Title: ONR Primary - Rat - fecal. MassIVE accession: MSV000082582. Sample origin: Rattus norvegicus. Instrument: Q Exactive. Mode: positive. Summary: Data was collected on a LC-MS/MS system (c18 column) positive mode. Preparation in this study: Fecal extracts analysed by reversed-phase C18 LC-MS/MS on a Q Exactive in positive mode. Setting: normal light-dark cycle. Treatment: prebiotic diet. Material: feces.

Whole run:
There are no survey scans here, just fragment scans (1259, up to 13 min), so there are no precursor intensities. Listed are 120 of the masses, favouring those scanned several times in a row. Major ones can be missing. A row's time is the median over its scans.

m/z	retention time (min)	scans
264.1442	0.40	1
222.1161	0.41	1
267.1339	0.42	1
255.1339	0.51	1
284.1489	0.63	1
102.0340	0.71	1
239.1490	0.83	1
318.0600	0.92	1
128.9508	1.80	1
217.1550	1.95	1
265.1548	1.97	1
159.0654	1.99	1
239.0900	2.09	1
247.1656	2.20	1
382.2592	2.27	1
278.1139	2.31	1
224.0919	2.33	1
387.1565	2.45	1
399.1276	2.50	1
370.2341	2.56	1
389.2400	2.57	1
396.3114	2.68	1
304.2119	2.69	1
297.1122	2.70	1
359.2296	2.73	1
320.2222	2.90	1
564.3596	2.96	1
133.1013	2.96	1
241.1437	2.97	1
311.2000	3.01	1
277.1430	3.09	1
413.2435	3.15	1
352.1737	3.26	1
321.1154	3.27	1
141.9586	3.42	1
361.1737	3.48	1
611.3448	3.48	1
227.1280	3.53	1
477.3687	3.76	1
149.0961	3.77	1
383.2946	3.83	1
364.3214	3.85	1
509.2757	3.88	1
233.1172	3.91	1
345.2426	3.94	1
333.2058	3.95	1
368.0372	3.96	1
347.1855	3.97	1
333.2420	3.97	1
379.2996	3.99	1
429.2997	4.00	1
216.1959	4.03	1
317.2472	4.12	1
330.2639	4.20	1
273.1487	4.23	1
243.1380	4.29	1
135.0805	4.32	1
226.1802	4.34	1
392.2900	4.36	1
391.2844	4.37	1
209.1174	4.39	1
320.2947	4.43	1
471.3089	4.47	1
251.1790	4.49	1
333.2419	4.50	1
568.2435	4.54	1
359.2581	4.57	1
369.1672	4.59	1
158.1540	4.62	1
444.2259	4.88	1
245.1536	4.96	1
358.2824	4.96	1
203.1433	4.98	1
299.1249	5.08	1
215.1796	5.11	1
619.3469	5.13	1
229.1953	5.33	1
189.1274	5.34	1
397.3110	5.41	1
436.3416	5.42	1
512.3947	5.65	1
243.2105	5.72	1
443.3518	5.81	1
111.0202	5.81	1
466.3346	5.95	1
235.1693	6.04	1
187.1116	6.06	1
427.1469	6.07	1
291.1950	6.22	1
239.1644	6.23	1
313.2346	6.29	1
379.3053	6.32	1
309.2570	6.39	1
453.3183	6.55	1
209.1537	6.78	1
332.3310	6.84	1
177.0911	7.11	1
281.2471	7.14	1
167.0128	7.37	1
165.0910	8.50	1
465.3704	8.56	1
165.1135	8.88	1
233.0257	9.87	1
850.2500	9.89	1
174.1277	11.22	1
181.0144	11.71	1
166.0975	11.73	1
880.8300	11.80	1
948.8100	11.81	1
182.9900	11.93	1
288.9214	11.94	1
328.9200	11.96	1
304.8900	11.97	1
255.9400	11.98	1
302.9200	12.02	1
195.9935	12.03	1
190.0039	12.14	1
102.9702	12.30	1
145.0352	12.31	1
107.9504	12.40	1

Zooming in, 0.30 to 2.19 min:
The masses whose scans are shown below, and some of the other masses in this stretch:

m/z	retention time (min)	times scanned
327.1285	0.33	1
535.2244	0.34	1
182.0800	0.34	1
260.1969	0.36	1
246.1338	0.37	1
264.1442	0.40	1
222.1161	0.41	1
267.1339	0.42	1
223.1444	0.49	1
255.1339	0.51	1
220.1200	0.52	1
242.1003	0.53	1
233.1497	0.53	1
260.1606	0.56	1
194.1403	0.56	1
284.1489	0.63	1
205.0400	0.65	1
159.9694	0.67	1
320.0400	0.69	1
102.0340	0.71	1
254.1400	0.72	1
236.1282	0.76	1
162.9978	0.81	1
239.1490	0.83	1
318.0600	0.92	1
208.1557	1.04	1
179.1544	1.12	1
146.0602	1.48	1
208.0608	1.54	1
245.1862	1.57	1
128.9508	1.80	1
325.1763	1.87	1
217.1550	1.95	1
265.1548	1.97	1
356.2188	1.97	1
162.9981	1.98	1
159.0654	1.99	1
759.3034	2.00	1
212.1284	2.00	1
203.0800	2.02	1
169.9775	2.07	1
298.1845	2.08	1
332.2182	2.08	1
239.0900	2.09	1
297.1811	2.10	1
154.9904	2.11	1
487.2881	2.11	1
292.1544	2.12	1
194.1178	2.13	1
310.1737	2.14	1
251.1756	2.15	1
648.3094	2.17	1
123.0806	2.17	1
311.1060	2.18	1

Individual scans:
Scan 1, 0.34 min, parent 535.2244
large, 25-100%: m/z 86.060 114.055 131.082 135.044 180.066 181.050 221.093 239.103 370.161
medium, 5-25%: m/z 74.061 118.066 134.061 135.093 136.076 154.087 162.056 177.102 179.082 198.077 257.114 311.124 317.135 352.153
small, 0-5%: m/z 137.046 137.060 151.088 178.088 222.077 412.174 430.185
Candidate ion formulas, none certain: C21H35N4O12+ 0.20. Fragments with one fitting formula: 154.087 C8H12NO2+, 136.076 C8H10NO+, 131.082 C5H11N2O2+, 118.066 C8H8N+, 114.055 C5H8NO2+, 86.060 C4H8NO+, 74.061 C3H8NO+. Often a marker: 136.076 (tyrosine immonium); isomers are possible.

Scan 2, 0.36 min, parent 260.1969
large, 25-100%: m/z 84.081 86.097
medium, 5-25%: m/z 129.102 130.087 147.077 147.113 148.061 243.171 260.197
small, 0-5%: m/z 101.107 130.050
[M+H]+ of C12H25N3O3: H-Lys-Leu-OH, CC(C)CC(NC(=O)C(N)CCCCN)C(=O)O, or an isomer much like it. Confidence 0.92. Likely class: Carboxylic acids and derivatives.
Peak formulas, by exact mass:
- 84.081 C5H10N+
- 86.097 C5H12N+
- 101.107 C5H13N2+
- 129.102 C6H13N2O+
- 130.050 C5H8NO3+
- 130.087 C6H12NO2+
- 147.077 C5H11N2O3+
- 147.113 C6H15N2O2+
- 243.171 C12H23N2O3+
- 260.197 C12H26N3O3+ (precursor)
Structure candidates for C12H25N3O3 [M+H]+, most likely first:
- H-Lys-Leu-OH, CC(C)CC(NC(=O)C(N)CCCCN)C(=O)O (0.39)
- Lysyl-Isoleucine, CCC(C)C(NC(=O)C(N)CCCCN)C(=O)O (0.04)
- not listed (0.57)

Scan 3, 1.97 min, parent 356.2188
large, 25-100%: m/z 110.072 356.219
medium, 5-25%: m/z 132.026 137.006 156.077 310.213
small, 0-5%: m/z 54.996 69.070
C17H30N3O5+; most likely C17H29N3O5 as [M+H]+. No structure assigned. Confidence 0.76. Likely class: Carboxylic acids and derivatives. This scan alone may not settle the call.
Peak formulas, by exact mass:
- 69.070 C5H9+
- 110.072 C5H8N3+
- 156.077 C6H10N3O2+
- 310.213 C16H28N3O3+
- 356.219 C17H30N3O5+ (precursor)

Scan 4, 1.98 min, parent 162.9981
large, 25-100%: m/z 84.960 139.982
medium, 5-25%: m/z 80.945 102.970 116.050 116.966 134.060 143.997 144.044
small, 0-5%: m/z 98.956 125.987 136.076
Reads as inorganic or metal-containing ion. Confidence 0.80.

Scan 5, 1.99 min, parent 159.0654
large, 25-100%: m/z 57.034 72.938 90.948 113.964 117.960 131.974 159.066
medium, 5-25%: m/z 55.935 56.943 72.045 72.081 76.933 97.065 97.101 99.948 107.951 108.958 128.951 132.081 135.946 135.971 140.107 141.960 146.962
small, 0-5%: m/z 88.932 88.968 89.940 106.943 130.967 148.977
Best ion formula, uncertain: C7H11O4+. This spectrum alone may not be enough to confirm it. Some main peaks are unassigned, so the spectrum may be mixed.

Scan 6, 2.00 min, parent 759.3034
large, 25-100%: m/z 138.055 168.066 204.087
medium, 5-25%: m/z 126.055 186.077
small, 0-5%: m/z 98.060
C30H51N2O20+; most likely C30H50N2O20 as [M+H]+. No structure assigned. Confidence 0.70.
Peak formulas, by exact mass:
- 98.060 C5H8NO+
- 126.055 C6H8NO2+
- 138.055 C7H8NO2+
- 168.066 C8H10NO3+
- 186.077 C8H12NO4+
- 204.087 C8H14NO5+

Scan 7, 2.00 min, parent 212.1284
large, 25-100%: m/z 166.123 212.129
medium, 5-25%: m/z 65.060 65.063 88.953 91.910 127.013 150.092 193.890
The ion is C11H18NO3+. This scan alone may not settle the call. Confidence 0.96.
Peak formulas, by exact mass:
- 150.092 C9H12NO+
- 166.123 C10H16NO+
- 212.129 C11H18NO3+ (precursor)

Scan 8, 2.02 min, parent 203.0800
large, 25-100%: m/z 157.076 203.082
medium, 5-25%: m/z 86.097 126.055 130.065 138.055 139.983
Fragments with one fitting formula: 157.076 C10H9N2+, 138.055 C7H8NO2+, 130.065 C9H8N+, 126.055 C6H8NO2+.

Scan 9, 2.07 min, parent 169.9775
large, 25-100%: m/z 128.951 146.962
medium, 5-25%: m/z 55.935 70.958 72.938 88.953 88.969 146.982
Reads as inorganic or metal-containing ion. Confidence 0.80.

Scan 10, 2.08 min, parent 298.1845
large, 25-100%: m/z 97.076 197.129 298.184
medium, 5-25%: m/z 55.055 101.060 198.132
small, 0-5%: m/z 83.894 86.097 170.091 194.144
Fragments with one fitting formula: 101.060 C5H9O2+, 97.076 C5H9N2+, 86.097 C5H12N+, 55.055 C4H7+.

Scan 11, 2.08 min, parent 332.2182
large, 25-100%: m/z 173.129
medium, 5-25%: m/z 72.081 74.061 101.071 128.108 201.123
C15H30N3O5+; most likely C15H29N3O5 as [M+H]+. No structure assigned. Confidence 1.00. Likely class: Carboxylic acids and derivatives.
Peak formulas, by exact mass:
- 72.081 C4H10N+
- 74.061 C3H8NO+
- 101.071 C4H9N2O+
- 128.108 C7H14NO+
- 173.129 C8H17N2O2+
- 201.123 C9H17N2O3+
Structure candidates for C15H29N3O5 [M+H]+, most likely first:
- Thr-Val-Leu, CC(C)CC(NC(=O)C(NC(=O)C(N)C(C)O)C(C)C)C(=O)O (0.21)
- Thr-Val-Ile, CCC(C)C(NC(=O)C(NC(=O)C(N)C(C)O)C(C)C)C(=O)O (0.09)
- not listed (0.70)

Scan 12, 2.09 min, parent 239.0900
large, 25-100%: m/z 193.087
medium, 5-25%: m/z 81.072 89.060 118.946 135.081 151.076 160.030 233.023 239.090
Best ion formula, uncertain: C12H15O5+. This scan alone may not settle the call. Confidence 0.59.
Peak formulas, by exact mass:
- 89.060 C4H9O2+
- 135.081 C9H11O+
- 151.076 C9H11O2+
- 193.087 C11H13O3+
- 239.090 C12H15O5+ (precursor)

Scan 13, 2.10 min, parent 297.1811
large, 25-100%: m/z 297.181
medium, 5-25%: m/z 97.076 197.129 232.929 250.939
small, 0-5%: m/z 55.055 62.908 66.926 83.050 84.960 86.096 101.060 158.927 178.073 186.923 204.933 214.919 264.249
Best ion formula, uncertain: C15H25N2O4+. Confidence 0.63.
Peak formulas, by exact mass:
- 55.055 C4H7+
- 83.050 C5H7O+
- 86.096 C5H12N+
- 97.076 C5H9N2+
- 101.060 C5H9O2+
- 197.129 C10H17N2O2+
- 297.181 C15H25N2O4+ (precursor)

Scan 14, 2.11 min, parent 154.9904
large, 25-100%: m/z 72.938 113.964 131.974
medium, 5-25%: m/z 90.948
Reads as inorganic or metal-containing ion. Confidence 0.80.

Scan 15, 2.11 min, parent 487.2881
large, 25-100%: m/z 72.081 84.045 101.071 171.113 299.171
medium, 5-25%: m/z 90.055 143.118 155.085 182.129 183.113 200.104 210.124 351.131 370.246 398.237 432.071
Candidate ion formulas, none certain: C21H39N6O7+ 0.16. Fragments with one fitting formula: 171.113 C8H15N2O2+, 155.085 C12H11+, 101.071 C4H9N2O+, 90.055 C3H8NO2+, 84.045 C4H6NO+, 72.081 C4H10N+. Often a marker: 84.045 (glutamate or glutamine fragment); isomers are possible.

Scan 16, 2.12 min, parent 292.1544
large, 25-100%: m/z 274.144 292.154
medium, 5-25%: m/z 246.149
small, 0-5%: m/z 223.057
C16H22NO4+; most likely C16H21NO4 as [M+H]+. No structure assigned. Confidence 0.89.
Peak formulas, by exact mass:
- 246.149 C15H20NO2+
- 274.144 C16H20NO3+
- 292.154 C16H22NO4+ (precursor)

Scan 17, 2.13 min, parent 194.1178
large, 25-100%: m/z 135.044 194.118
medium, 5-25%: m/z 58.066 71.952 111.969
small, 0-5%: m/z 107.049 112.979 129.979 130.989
[M]+ of C11H16NO2; a weak lead is (4-carboxyphenyl)methyl-trimethylazanium, C[N+](C)(C)Cc1ccc(C(=O)O)cc1 or something close to it. Confidence 0.52.
Peak formulas, by exact mass:
- 58.066 C3H8N+
- 107.049 C7H7O+
- 135.044 C8H7O2+
- 194.118 C11H16NO2+ (precursor)
Structure candidates for C11H16NO2 [M]+, most likely first:
- (4-carboxyphenyl)methyl-trimethylazanium, C[N+](C)(C)Cc1ccc(C(=O)O)cc1 (0.48)
- (3-carboxyphenyl)methyl-trimethylazanium, C[N+](C)(C)Cc1cccc(C(=O)O)c1 (0.06)
- not listed (0.46)

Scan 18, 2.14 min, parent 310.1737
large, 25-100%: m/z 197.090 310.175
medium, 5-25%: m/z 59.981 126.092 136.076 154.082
C13H25N3NaO4+; most likely C13H25N3O4 as [M+Na]+. No structure assigned. Confidence 0.99.
Peak formulas, by exact mass:
- 126.092 C7H12NO+
- 136.076 C8H10NO+
- 154.082 C3H12N3O4+
- 197.090 C7H14N2NaO3+
- 310.175 C13H25N3NaO4+ (precursor)

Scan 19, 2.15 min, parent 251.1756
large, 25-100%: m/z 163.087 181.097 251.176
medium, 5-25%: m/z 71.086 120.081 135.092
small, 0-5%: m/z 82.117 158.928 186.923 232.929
C14H23N2O2+; most likely C14H22N2O2 as [M+H]+. No structure assigned. Confidence 0.92. Likely class: Benzene and substituted derivatives.
Peak formulas, by exact mass:
- 71.086 C5H11+
- 120.081 C8H10N+
- 135.092 C8H11N2+
- 163.087 C9H11N2O+
- 181.097 C9H13N2O2+
- 251.176 C14H23N2O2+ (precursor)

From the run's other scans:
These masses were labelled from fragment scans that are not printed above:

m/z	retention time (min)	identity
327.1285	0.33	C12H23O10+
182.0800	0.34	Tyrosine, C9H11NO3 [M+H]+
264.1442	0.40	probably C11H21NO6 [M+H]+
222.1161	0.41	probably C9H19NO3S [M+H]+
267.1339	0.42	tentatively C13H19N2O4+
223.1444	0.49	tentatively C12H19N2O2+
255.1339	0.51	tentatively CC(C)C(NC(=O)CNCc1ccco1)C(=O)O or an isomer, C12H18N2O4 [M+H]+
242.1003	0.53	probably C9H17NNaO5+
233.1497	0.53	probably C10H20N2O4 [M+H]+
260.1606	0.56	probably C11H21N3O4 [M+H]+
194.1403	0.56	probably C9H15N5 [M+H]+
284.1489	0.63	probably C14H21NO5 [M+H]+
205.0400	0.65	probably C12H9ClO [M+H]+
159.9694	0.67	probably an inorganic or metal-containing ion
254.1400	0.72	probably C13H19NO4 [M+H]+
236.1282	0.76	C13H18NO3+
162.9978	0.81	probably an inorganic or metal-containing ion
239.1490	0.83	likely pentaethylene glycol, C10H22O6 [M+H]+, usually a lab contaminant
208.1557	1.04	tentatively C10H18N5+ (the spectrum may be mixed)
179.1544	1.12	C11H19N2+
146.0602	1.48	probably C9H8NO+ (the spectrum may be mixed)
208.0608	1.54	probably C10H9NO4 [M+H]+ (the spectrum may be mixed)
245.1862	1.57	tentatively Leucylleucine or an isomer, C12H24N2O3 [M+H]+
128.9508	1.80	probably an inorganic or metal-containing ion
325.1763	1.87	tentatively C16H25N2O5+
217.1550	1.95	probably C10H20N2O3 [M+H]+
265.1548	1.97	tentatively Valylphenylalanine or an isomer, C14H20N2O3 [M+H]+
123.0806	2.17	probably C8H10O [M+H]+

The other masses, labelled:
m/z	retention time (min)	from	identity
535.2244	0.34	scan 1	not assigned
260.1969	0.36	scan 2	H-Lys-Leu-OH or an isomer, C12H25N3O3 [M+H]+
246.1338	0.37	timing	probably [M+H-H2O]+ of the molecule that gives 264.1442 (C11H21NO6)
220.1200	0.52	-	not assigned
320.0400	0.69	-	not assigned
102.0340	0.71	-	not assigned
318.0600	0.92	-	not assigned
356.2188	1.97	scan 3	probably C17H29N3O5 [M+H]+
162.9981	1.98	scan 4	probably an inorganic or metal-containing ion
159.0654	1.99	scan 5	tentatively C7H11O4+ (the spectrum may be mixed)
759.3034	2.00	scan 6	probably C30H50N2O20 [M+H]+
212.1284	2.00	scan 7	probably C11H18NO3+
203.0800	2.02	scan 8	not assigned
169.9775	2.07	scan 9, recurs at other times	probably an inorganic or metal-containing ion (perhaps background, or a peak's tail)
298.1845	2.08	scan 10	not assigned
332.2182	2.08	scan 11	probably C15H29N3O5 [M+H]+
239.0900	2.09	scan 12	tentatively C12H15O5+
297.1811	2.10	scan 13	tentatively C15H25N2O4+
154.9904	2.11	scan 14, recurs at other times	probably an inorganic or metal-containing ion (perhaps background, or a peak's tail)
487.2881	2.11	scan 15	not assigned
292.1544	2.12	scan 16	probably C16H21NO4 [M+H]+
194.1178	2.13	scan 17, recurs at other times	tentatively (4-carboxyphenyl)methyl-trimethylazanium or an isomer, C11H16NO2 [M]+, usually a lab contaminant (perhaps background, or a peak's tail)
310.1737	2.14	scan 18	probably C13H25N3O4 [M+Na]+
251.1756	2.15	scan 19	probably C14H22N2O2 [M+H]+
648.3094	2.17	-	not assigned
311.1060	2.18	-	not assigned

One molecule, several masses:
- At 0.40 min, 2 masses probably come from one molecule, C11H21NO6: 264.1442 [M+H]+ and 246.1338 [M+H-H2O]+.